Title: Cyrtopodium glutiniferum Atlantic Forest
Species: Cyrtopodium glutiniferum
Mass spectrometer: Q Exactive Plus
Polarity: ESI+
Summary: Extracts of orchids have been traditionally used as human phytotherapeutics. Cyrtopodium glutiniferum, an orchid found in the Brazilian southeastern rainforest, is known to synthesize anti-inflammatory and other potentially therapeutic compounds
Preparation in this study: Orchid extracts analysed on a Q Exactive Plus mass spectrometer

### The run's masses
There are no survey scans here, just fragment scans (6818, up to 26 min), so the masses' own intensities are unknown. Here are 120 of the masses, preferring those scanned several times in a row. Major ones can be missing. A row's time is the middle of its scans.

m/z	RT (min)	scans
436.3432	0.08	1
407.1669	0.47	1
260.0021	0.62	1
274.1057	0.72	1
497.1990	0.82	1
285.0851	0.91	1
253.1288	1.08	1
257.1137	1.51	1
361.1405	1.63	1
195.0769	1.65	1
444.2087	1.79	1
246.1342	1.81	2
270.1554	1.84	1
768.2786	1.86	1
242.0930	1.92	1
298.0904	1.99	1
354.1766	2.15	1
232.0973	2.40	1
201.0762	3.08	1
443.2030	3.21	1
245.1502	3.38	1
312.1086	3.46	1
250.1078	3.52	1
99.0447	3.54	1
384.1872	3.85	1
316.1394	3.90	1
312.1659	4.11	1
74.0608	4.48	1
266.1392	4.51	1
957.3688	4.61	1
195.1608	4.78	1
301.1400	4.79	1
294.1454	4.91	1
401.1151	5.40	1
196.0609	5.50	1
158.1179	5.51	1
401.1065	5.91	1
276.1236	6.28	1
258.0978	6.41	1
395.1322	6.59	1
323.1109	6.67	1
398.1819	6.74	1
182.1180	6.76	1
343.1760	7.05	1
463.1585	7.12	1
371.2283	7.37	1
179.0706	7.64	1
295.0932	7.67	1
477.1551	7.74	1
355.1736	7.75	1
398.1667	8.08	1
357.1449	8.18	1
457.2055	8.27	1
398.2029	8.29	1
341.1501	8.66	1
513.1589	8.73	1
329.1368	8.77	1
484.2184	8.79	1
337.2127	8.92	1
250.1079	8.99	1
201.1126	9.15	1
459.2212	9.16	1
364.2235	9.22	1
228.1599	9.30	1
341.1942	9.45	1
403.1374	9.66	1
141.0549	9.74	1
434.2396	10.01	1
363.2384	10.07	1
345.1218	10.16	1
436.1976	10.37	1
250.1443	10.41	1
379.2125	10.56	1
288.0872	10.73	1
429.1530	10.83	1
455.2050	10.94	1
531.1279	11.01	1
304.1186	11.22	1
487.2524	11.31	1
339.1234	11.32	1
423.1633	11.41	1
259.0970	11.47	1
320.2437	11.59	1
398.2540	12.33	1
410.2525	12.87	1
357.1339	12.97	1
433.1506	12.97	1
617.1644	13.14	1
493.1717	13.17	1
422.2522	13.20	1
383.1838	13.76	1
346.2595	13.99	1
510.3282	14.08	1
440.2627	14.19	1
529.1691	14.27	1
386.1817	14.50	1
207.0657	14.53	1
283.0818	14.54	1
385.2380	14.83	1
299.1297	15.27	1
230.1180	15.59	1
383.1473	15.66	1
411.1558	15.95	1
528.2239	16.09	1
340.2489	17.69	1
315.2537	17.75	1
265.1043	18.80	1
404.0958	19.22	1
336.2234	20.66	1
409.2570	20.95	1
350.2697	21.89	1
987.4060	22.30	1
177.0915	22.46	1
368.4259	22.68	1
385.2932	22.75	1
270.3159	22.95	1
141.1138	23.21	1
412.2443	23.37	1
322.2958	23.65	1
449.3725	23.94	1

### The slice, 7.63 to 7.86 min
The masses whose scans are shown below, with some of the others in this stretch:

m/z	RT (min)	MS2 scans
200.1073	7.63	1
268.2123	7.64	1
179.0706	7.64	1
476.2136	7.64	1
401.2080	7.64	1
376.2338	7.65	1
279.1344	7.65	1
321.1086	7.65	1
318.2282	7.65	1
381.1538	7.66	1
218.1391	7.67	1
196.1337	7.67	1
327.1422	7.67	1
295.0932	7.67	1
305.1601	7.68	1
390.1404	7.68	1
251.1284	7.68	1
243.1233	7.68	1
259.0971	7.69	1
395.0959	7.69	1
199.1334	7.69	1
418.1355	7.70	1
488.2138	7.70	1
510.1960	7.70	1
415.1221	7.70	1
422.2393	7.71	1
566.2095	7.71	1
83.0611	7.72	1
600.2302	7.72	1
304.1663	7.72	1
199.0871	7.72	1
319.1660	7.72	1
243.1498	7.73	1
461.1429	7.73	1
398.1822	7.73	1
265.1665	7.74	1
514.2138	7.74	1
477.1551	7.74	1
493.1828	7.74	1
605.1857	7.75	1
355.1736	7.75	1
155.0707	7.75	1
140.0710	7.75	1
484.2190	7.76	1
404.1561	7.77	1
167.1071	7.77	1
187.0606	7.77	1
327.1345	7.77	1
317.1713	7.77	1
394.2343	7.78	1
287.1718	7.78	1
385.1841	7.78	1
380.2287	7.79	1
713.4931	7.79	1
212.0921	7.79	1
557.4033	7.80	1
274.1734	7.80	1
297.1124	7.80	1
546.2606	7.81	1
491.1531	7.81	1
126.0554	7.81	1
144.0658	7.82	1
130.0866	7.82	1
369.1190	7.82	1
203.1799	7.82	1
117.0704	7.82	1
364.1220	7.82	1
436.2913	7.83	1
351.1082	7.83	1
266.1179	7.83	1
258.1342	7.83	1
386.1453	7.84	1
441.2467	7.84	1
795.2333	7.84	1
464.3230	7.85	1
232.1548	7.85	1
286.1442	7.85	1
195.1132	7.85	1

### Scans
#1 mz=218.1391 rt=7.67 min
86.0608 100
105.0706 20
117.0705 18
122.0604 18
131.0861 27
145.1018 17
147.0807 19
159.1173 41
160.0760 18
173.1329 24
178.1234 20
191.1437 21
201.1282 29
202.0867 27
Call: The ion is C10H20NO4+.

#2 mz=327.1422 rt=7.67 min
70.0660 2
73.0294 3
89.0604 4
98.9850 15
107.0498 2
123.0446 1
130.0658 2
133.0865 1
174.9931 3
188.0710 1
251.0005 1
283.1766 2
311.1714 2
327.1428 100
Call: Fragments with one fitting formula: 133.0865 C6H13O3+, 130.0658 C9H8N+, 123.0446 C7H7O2+, 107.0498 C7H7O+, 89.0604 C4H9O2+, 70.0660 C4H8N+. Commonly read as 89.0604 (polyethylene glycol unit), though other structures fit.

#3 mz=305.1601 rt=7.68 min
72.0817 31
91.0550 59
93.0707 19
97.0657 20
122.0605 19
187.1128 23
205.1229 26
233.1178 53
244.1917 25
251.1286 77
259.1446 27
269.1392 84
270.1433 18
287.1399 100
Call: Mass differences fit 2 H2O to 269.1392, 3 H2O to 251.1286. Fragments with one fitting formula: 122.0605 C7H8NO+, 97.0657 C6H9O+, 93.0707 C7H9+, 91.0550 C7H7+. Commonly read as 91.0550 (benzyl or tropylium), though other structures fit.

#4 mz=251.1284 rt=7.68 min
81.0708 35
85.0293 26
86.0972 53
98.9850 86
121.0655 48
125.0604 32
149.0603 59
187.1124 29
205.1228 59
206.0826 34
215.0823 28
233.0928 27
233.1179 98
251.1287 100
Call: Mass differences fit H2O to 233.1179, CH2O2 to 205.1228, CH2O2 + H2O to 187.1124. Fragments with one fitting formula: 125.0604 C7H9O2+, 121.0655 C8H9O+, 86.0972 C5H12N+, 85.0293 C4H5O2+, 81.0708 C6H9+. Commonly read as 86.0972 (leucine or isoleucine immonium), though other structures fit.

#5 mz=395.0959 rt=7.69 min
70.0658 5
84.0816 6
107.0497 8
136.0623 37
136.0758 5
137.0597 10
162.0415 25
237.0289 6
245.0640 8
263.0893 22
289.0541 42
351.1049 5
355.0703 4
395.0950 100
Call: Fragments with one fitting formula: 162.0415 C6H4N5O+, 136.0623 C5H6N5+, 107.0497 C7H7O+, 84.0816 C5H10N+, 70.0658 C4H8N+. Commonly read as 136.0623 (protonated adenine), 84.0816 (lysine or pipecolate immonium), though other structures fit.

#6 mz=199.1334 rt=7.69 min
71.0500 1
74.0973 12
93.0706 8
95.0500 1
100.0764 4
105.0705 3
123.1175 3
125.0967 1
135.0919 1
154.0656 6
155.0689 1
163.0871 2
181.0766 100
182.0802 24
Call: Ion formula probably C11H19O3+. This ion alone may not settle the call. Much of the strong signal is not assigned to this ion.

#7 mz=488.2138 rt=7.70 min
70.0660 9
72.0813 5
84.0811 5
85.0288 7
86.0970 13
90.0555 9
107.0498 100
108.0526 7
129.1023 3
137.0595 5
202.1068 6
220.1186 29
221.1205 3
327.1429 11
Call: Ion formula probably C22H34NO11+. This spectrum alone may not be enough to confirm it.
Annotated peaks: 85.0288 C4H5O2+; 107.0498 C7H7O+; 137.0595 C8H9O2+; 220.1186 C9H18NO5+

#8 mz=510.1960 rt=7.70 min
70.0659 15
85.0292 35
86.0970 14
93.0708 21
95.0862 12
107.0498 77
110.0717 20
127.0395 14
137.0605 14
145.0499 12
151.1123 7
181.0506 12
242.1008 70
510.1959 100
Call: Fragments with one fitting formula: 151.1123 C10H15O+, 137.0605 C8H9O2+, 127.0395 C6H7O3+, 110.0717 C5H8N3+, 107.0498 C7H7O+, 95.0862 C7H11+, 93.0708 C7H9+, 86.0970 C5H12N+, 85.0292 C4H5O2+, 70.0659 C4H8N+. Commonly read as 110.0717 (histidine immonium), 86.0970 (leucine or isoleucine immonium), 70.0659 (proline immonium), though other structures fit. Formula candidates: C28H32NO6S+ 0.23; C22H33NNaO11+ 0.20.

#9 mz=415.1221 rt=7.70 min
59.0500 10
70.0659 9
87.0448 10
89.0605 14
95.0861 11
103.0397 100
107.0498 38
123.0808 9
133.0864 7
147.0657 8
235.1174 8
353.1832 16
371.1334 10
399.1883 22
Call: Mass differences fit CO2 to 371.1334. Fragments with one fitting formula: 147.0657 C6H11O4+, 133.0864 C6H13O3+, 123.0808 C8H11O+, 107.0498 C7H7O+, 103.0397 C4H7O3+, 95.0861 C7H11+, 89.0605 C4H9O2+, 87.0448 C4H7O2+, 70.0659 C4H8N+.

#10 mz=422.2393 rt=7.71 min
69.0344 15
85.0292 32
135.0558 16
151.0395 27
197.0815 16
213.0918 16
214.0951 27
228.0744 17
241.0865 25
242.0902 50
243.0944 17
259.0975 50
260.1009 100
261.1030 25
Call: Ion formula probably C19H36NO9+. This spectrum alone may not be enough to confirm it. Much of the strong signal is not assigned to this ion.

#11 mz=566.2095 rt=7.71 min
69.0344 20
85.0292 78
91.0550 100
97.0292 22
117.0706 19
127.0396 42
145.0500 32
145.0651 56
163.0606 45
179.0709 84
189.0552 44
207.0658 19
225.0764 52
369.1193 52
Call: C23H36NO15+; most likely C23H32O15 as [M+NH4]+. No structure assigned.
Annotated peaks: 69.0344 C4H5O+; 85.0292 C4H5O2+; 91.0550 C7H7+; 97.0292 C5H5O2+; 117.0706 C9H9+; 127.0396 C6H7O3+; 145.0500 C6H9O4+; 145.0651 C10H9O+; 163.0606 C6H11O5+; 179.0709 C10H11O3+; 189.0552 C11H9O3+; 207.0658 C11H11O4+; 225.0764 C11H13O5+; 369.1193 C17H21O9+

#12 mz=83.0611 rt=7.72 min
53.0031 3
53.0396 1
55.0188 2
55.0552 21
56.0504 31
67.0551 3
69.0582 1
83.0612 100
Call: Ion formula probably C4H7N2+.
Annotated peaks: 56.0504 C3H6N+ loss of HCN; 83.0612 precursor
Chance of each structure for C4H6N2 [M+H]+: Fomepizole, Cc1cn[nH]c1 (9%); 4-methylimidazole, Cc1cnc[nH]1 (7%); 1-Methylimidazole, Cn1ccnc1 (5%); 2-Methylimidazole, Cc1ncc[nH]1 (4%); other (75%)

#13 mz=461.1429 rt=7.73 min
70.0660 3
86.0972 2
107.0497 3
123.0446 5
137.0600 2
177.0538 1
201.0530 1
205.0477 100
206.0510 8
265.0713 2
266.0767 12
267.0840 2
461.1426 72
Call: C21H26NaO10+; most likely C21H26O10 as [M+Na]+. No structure assigned.
Annotated peaks: 123.0446 C7H7O2+; 205.0477 C9H10NaO4+; 266.0767 C11H15NaO6+•; 461.1426 precursor

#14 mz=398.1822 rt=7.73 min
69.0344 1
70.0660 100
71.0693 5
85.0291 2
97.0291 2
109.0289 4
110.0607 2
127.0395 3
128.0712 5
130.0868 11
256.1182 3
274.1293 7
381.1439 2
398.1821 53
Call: Fragments with one fitting formula: 130.0868 C6H12NO2+, 128.0712 C6H10NO2+, 70.0660 C4H8N+. Commonly read as 70.0660 (proline immonium), though other structures fit. Formula candidates: C19H28NO8+ 0.74.

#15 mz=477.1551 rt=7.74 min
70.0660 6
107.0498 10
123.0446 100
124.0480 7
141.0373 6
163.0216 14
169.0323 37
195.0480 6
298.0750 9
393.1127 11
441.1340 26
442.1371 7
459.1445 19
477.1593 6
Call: Ion formula probably C19H29N2O10S+.
Annotated peaks: 70.0660 C4H8N+; 107.0498 C7H7O+; 123.0446 C7H7O2+; 141.0373 C7H9OS+; 163.0216 C9H7OS+; 169.0323 C8H9O2S+; 195.0480 C10H11O2S+; 298.0750 C13H16NO5S+; 393.1127 C18H21N2O6S+; 441.1340 C19H25N2O8S+ loss of 2 H2O; 459.1445 C19H27N2O9S+ loss of H2O; 477.1593 precursor

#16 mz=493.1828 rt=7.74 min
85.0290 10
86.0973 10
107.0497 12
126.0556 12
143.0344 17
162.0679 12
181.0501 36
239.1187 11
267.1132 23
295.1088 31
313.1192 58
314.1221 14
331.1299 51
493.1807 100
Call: Mass differences fit C6H10O5 to 331.1299, C6H12O6 to 313.1192. Formula candidates: C23H29N2O10+ 0.71. Top candidate: [M+H]+ of C23H28N2O10. If C23H29N2O10+: assigned product ions: 331.1299 C17H19N2O5+, 313.1192 C17H17N2O4+, 295.1088 C17H15N2O3+, 239.1187 C15H15N2O+, 181.0501 C9H9O4+, 143.0344 C6H7O4+, 126.0556 C6H8NO2+, 107.0497 C7H7O+, 86.0973 C5H12N+, 85.0290 C4H5O2+.

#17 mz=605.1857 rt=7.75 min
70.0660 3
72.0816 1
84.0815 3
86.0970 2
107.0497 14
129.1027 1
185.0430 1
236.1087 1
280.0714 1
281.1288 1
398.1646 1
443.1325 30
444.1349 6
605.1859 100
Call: C27H34NaO14+; most likely C27H34O14 as [M+Na]+. No structure assigned. This scan alone may not settle the call.
Annotated peaks: 107.0497 C7H7O+; 443.1325 C21H24NaO9+; 605.1859 precursor

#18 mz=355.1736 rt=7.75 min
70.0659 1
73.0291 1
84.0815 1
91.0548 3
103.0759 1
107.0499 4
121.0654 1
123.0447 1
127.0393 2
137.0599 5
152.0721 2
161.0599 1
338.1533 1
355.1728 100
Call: Fragments with one fitting formula: 127.0393 C6H7O3+, 123.0447 C7H7O2+, 121.0654 C8H9O+, 107.0499 C7H7O+, 103.0759 C5H11O2+, 91.0548 C7H7+, 84.0815 C5H10N+, 73.0291 C3H5O2+, 70.0659 C4H8N+. Commonly read as 91.0548 (benzyl or tropylium), 84.0815 (lysine or pipecolate immonium), 70.0659 (proline immonium), though other structures fit.

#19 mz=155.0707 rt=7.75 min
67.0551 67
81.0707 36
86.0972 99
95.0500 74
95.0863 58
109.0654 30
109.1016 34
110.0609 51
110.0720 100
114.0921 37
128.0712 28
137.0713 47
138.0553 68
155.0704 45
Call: Mass differences fit CH2O2 to 109.0654, C2H4O2 to 95.0500, C2H2O3 to 81.0707. Fragments with one fitting formula: 110.0720 C5H8N3+, 110.0609 C6H8NO+, 109.0654 C7H9O+, 95.0863 C7H11+, 95.0500 C6H7O+, 81.0707 C6H9+. Commonly read as 110.0720 (histidine immonium), though other structures fit.

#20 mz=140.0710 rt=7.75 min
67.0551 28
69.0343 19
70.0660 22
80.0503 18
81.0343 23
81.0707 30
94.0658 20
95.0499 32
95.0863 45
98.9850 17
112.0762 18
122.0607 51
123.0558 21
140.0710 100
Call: The ion is C7H10NO2+.
Annotated peaks: 67.0551 C5H7+ loss of C2H3NO2; 69.0343 C4H5O+ loss of C3H5NO; 70.0660 C4H8N+ loss of C3H2O2; 80.0503 C5H6N+ loss of C2H4O2; 81.0343 C5H5O+ loss of C2H5NO; 81.0707 C6H9+ loss of CHNO2; 94.0658 C6H8N+ loss of CH2O2; 95.0499 C6H7O+ loss of CH3NO; 112.0762 C6H10NO+ loss of CO; 122.0607 C7H8NO+ loss of H2O; 140.0710 precursor

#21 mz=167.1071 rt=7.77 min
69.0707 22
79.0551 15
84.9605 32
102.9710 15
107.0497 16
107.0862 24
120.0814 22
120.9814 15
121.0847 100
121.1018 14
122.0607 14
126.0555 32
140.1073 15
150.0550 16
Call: Mass differences fit CH2O2 to 121.1018, C2H4O2 to 107.0862. Fragments with one fitting formula: 122.0607 C7H8NO+, 121.1018 C9H13+, 120.0814 C8H10N+, 107.0862 C8H11+, 107.0497 C7H7O+, 79.0551 C6H7+. Commonly read as 120.0814 (phenylalanine immonium), though other structures fit.

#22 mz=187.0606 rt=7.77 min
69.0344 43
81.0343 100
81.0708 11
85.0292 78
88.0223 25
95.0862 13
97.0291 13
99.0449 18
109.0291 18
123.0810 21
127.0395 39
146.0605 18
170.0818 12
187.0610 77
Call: The ion is C8H11O5+. May be an in-source fragment.
Annotated peaks: 69.0344 C4H5O+; 81.0343 C5H5O+; 81.0708 C6H9+; 85.0292 C4H5O2+; 97.0291 C5H5O2+ loss of C3H6O3; 99.0449 C5H7O2+ loss of C3H4O3; 109.0291 C6H5O2+ loss of C2H6O3; 127.0395 C6H7O3+ loss of C2H4O2; 187.0610 precursor

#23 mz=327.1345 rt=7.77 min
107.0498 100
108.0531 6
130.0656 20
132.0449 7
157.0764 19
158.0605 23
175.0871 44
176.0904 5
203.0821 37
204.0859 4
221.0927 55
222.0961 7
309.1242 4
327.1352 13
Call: C18H19N2O4+; most likely C18H18N2O4 as [M+H]+. No structure assigned.
Annotated peaks: 107.0498 C7H7O+; 130.0656 C9H8N+; 132.0449 C8H6NO+; 157.0764 C10H9N2+; 158.0605 C10H8NO+; 175.0871 C10H11N2O+; 203.0821 C11H11N2O2+; 221.0927 C11H13N2O3+; 309.1242 C18H17N2O3+ loss of H2O; 327.1352 precursor

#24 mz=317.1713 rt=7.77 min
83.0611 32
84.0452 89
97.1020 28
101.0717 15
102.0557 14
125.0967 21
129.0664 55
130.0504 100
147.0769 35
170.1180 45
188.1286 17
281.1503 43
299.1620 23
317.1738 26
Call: C14H25N2O6+; most likely C14H24N2O6 as [M+H]+. No structure assigned. Likely class: Carboxylic acids and derivatives.
Annotated peaks: 83.0611 C4H7N2+; 84.0452 C4H6NO+; 97.1020 C7H13+; 101.0717 C4H9N2O+; 102.0557 C4H8NO2+; 125.0967 C8H13O+; 129.0664 C5H9N2O2+; 130.0504 C5H8NO3+; 147.0769 C5H11N2O3+; 170.1180 C9H16NO2+; 188.1286 C9H18NO3+; 281.1503 C14H21N2O4+ loss of 2 H2O; 299.1620 C14H23N2O5+ loss of H2O; 317.1738 precursor
Chance of each structure for C14H24N2O6 [M+H]+: NC(=O)CCC(NC(=O)CCCCCCCC(=O)O)C(=O)O (in silico) (20%); other (80%)

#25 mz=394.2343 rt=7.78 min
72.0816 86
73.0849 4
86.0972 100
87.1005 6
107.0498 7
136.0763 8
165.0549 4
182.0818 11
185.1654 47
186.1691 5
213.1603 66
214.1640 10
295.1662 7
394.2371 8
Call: Tentatively Val-Leu-Tyr, CC(C)CC(NC(=O)C(N)C(C)C)C(=O)NC(Cc1ccc(O)cc1)C(=O)O or a related isomer (C20H31N3O5, [M+H]+). Likely class: Polypeptides.
Annotated peaks: 72.0816 C4H10N+; 86.0972 C5H12N+; 107.0498 C7H7O+; 136.0763 C8H10NO+; 182.0818 C9H12NO3+; 185.1654 C10H21N2O+; 213.1603 C11H21N2O2+; 295.1662 C15H23N2O4+ loss of C5H9NO; 394.2371 precursor

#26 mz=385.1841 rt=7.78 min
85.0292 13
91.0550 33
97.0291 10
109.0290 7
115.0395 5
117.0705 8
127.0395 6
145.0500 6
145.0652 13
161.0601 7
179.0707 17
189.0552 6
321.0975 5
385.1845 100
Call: C17H30NaO8+; most likely C17H30O8 as [M+Na]+. No structure assigned. This ion alone may not settle the call.
Annotated peaks: 85.0292 C4H5O2+; 91.0550 C7H7+; 97.0291 C5H5O2+; 109.0290 C6H5O2+; 115.0395 C5H7O3+; 117.0705 C9H9+; 127.0395 C6H7O3+; 145.0500 C6H9O4+; 145.0652 C10H9O+; 161.0601 C10H9O2+; 179.0707 C10H11O3+; 189.0552 C11H9O3+; 385.1845 precursor

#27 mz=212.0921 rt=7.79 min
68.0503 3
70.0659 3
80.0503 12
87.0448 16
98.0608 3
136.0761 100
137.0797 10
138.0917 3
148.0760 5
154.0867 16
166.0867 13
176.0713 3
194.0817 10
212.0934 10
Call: C10H14NO4+; most likely C10H13NO4 as [M+H]+. No structure assigned.
Annotated peaks: 80.0503 C5H6N+; 87.0448 C4H7O2+; 136.0761 C8H10NO+ loss of C2H4O3; 148.0760 C9H10NO+ loss of CH2O2 + H2O; 154.0867 C8H12NO2+ loss of C2H2O2; 166.0867 C9H12NO2+ loss of CH2O2; 194.0817 C10H12NO3+ loss of H2O; 212.0934 precursor
Chance of each structure for C10H13NO4 [M+H]+: 4-[2-(2-hydroxyacetyl)pyrrol-1-yl]butanoic acid, O=C(O)CCCn1cccc1C(=O)CO (42%); 4-[2-formyl-5-(hydroxymethyl)pyrrol-1-yl]butanoic acid, O=Cc1ccc(CO)n1CCCC(=O)O (5%); other (53%)

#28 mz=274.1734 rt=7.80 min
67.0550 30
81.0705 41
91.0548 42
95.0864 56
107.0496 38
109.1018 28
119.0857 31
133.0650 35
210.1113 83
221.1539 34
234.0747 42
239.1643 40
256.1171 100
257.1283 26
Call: Fragments with one fitting formula: 67.0550 C5H7+.

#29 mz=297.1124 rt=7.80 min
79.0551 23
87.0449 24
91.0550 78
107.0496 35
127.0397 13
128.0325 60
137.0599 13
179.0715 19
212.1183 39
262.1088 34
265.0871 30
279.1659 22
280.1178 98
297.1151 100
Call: Mass differences fit CH4O to 265.0871. Fragments with one fitting formula: 127.0397 C6H7O3+, 107.0496 C7H7O+, 91.0550 C7H7+, 87.0449 C4H7O2+, 79.0551 C6H7+. Commonly read as 91.0550 (benzyl or tropylium), though other structures fit.

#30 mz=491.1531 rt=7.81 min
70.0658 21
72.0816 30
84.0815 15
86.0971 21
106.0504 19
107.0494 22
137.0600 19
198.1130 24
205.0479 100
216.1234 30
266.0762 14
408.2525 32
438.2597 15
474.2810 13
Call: Fragments with one fitting formula: 107.0494 C7H7O+, 106.0504 C3H8NO3+, 86.0971 C5H12N+, 84.0815 C5H10N+, 72.0816 C4H10N+, 70.0658 C4H8N+. Commonly read as 86.0971 (leucine or isoleucine immonium), 84.0815 (lysine or pipecolate immonium), 70.0658 (proline immonium), though other structures fit.

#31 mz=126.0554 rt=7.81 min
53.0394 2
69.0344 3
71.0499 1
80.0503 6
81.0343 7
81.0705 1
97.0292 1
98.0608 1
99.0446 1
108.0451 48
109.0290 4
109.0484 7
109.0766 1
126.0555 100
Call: The ion is C6H8NO2+.
Annotated peaks: 69.0344 C4H5O+ loss of C2H3NO; 80.0503 C5H6N+ loss of CH2O2; 81.0343 C5H5O+ loss of CH3NO; 108.0451 C6H6NO+ loss of H2O; 109.0290 C6H5O2+ loss of NH3; 126.0555 precursor

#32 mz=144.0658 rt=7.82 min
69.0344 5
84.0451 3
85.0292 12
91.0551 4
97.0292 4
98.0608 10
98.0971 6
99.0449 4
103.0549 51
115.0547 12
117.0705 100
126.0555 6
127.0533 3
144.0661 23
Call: The ion is C6H10NO3+. This scan alone may not settle the call. Much of the strong signal is not assigned to this ion.

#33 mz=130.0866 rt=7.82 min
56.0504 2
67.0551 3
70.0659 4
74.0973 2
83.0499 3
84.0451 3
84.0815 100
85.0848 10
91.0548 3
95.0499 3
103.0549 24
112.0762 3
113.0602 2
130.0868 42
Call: The ion is C6H12NO2+.
Annotated peaks: 84.0815 C5H10N+ loss of CH2O2; 130.0868 precursor

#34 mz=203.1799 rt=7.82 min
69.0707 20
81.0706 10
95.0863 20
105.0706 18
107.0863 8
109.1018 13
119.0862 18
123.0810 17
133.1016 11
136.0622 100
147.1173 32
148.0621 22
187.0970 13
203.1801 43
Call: The ion is C15H23+.

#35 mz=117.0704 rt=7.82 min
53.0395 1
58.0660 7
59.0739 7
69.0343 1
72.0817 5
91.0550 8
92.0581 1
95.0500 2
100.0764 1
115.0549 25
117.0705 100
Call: The ion is C9H9+.

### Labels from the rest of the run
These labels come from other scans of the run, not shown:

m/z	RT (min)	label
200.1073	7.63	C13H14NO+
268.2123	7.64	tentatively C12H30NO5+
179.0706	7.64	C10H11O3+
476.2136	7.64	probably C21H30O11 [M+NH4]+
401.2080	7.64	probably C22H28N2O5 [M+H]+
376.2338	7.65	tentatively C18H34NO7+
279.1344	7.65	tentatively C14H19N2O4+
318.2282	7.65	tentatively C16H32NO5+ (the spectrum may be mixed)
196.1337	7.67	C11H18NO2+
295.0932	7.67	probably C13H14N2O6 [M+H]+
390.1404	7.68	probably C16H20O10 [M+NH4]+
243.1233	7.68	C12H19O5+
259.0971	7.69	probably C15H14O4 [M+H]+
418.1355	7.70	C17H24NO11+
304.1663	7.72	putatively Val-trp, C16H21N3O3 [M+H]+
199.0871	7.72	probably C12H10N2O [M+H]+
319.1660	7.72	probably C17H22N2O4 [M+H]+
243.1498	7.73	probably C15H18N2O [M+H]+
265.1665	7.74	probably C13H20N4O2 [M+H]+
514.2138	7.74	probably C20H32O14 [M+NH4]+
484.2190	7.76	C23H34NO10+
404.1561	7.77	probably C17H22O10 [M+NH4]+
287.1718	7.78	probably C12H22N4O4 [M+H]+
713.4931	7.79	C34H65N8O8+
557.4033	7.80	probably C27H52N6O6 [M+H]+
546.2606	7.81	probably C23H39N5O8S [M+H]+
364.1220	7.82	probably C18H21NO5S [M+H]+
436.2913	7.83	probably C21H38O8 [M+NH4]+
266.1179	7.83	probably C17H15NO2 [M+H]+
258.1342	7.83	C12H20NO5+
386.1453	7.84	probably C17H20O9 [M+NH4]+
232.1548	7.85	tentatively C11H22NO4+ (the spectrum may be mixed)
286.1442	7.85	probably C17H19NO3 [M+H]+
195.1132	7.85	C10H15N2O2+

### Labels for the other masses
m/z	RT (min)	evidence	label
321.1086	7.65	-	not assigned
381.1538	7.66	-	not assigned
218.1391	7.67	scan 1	probably C10H20NO4+
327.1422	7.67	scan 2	not assigned
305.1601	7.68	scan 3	not assigned
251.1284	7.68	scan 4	not assigned
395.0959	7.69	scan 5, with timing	probably [M+Na]+ of the molecule that gives 390.1404 (C16H20O10)
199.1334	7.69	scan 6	tentatively C11H19O3+ (the spectrum may be mixed)
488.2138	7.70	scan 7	tentatively C22H34NO11+
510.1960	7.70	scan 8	not assigned
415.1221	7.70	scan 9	not assigned
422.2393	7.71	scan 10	tentatively C19H36NO9+ (the spectrum may be mixed)
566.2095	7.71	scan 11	probably C23H32O15 [M+NH4]+
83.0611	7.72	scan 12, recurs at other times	tentatively C4H7N2+ (perhaps background, or a peak's tail)
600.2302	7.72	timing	probably [M+NH4]+ of the molecule that gives 605.1857 (C27H34O14)
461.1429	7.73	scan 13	probably C21H26O10 [M+Na]+
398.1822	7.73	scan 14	not assigned
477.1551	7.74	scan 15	tentatively C19H29N2O10S+
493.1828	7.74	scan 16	not assigned
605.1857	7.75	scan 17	probably C27H34O14 [M+Na]+
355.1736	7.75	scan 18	not assigned
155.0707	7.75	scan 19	not assigned
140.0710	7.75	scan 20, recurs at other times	C7H10NO2+ (perhaps background, or a peak's tail)
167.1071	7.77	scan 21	not assigned
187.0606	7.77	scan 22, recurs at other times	C8H11O5+ (perhaps background, or a peak's tail)
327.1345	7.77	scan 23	probably C18H18N2O4 [M+H]+
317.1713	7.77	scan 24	probably C14H24N2O6 [M+H]+
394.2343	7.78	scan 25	tentatively Val-Leu-Tyr or an isomer, C20H31N3O5 [M+H]+
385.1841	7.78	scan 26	probably C17H30O8 [M+Na]+
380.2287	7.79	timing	probably [M+NH4]+ of the molecule that gives 385.1841 (C17H30O8)
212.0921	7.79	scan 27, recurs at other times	probably C10H13NO4 [M+H]+ (perhaps background, or a peak's tail)
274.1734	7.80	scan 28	not assigned
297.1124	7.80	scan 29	not assigned
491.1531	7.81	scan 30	not assigned
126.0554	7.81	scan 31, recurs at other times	C6H8NO2+ (perhaps background, or a peak's tail)
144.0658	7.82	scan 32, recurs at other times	probably C6H10NO3+ (the spectrum may be mixed) (perhaps background, or a peak's tail)
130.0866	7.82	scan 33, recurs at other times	C6H12NO2+ (perhaps background, or a peak's tail)
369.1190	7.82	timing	probably [M+H-H2O]+ of the molecule that gives 404.1561 (C17H22O10)
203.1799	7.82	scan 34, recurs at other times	probably C15H23+ (perhaps background, or a peak's tail)
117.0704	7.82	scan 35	probably C9H9+
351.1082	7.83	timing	probably [M+H-2H2O]+ of the molecule that gives 404.1561 (C17H22O10)
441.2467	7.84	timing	probably [M+Na]+ of the molecule that gives 436.2913 (C21H38O8)
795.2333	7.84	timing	probably [2M+Na]+ of the molecule that gives 404.1561 (C17H22O10)
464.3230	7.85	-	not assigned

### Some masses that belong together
- At 7.68 min, 2 masses probably come from one molecule, C16H20O10: 390.1404 [M+NH4]+ and 395.0959 [M+Na]+.
- At 7.75 min, 2 masses probably come from one molecule, C27H34O14: 605.1857 [M+Na]+ and 600.2302 [M+NH4]+.
- At 7.77 min, 4 masses probably come from one molecule, C17H22O10: 404.1561 [M+NH4]+, 369.1190 [M+H-H2O]+, 351.1082 [M+H-2H2O]+ and 795.2333 [2M+Na]+.
- At 7.78 min, 2 masses probably come from one molecule, C17H30O8: 385.1841 [M+Na]+ and 380.2287 [M+NH4]+.
- At 7.83 min, 2 masses probably come from one molecule, C21H38O8: 436.2913 [M+NH4]+ and 441.2467 [M+Na]+.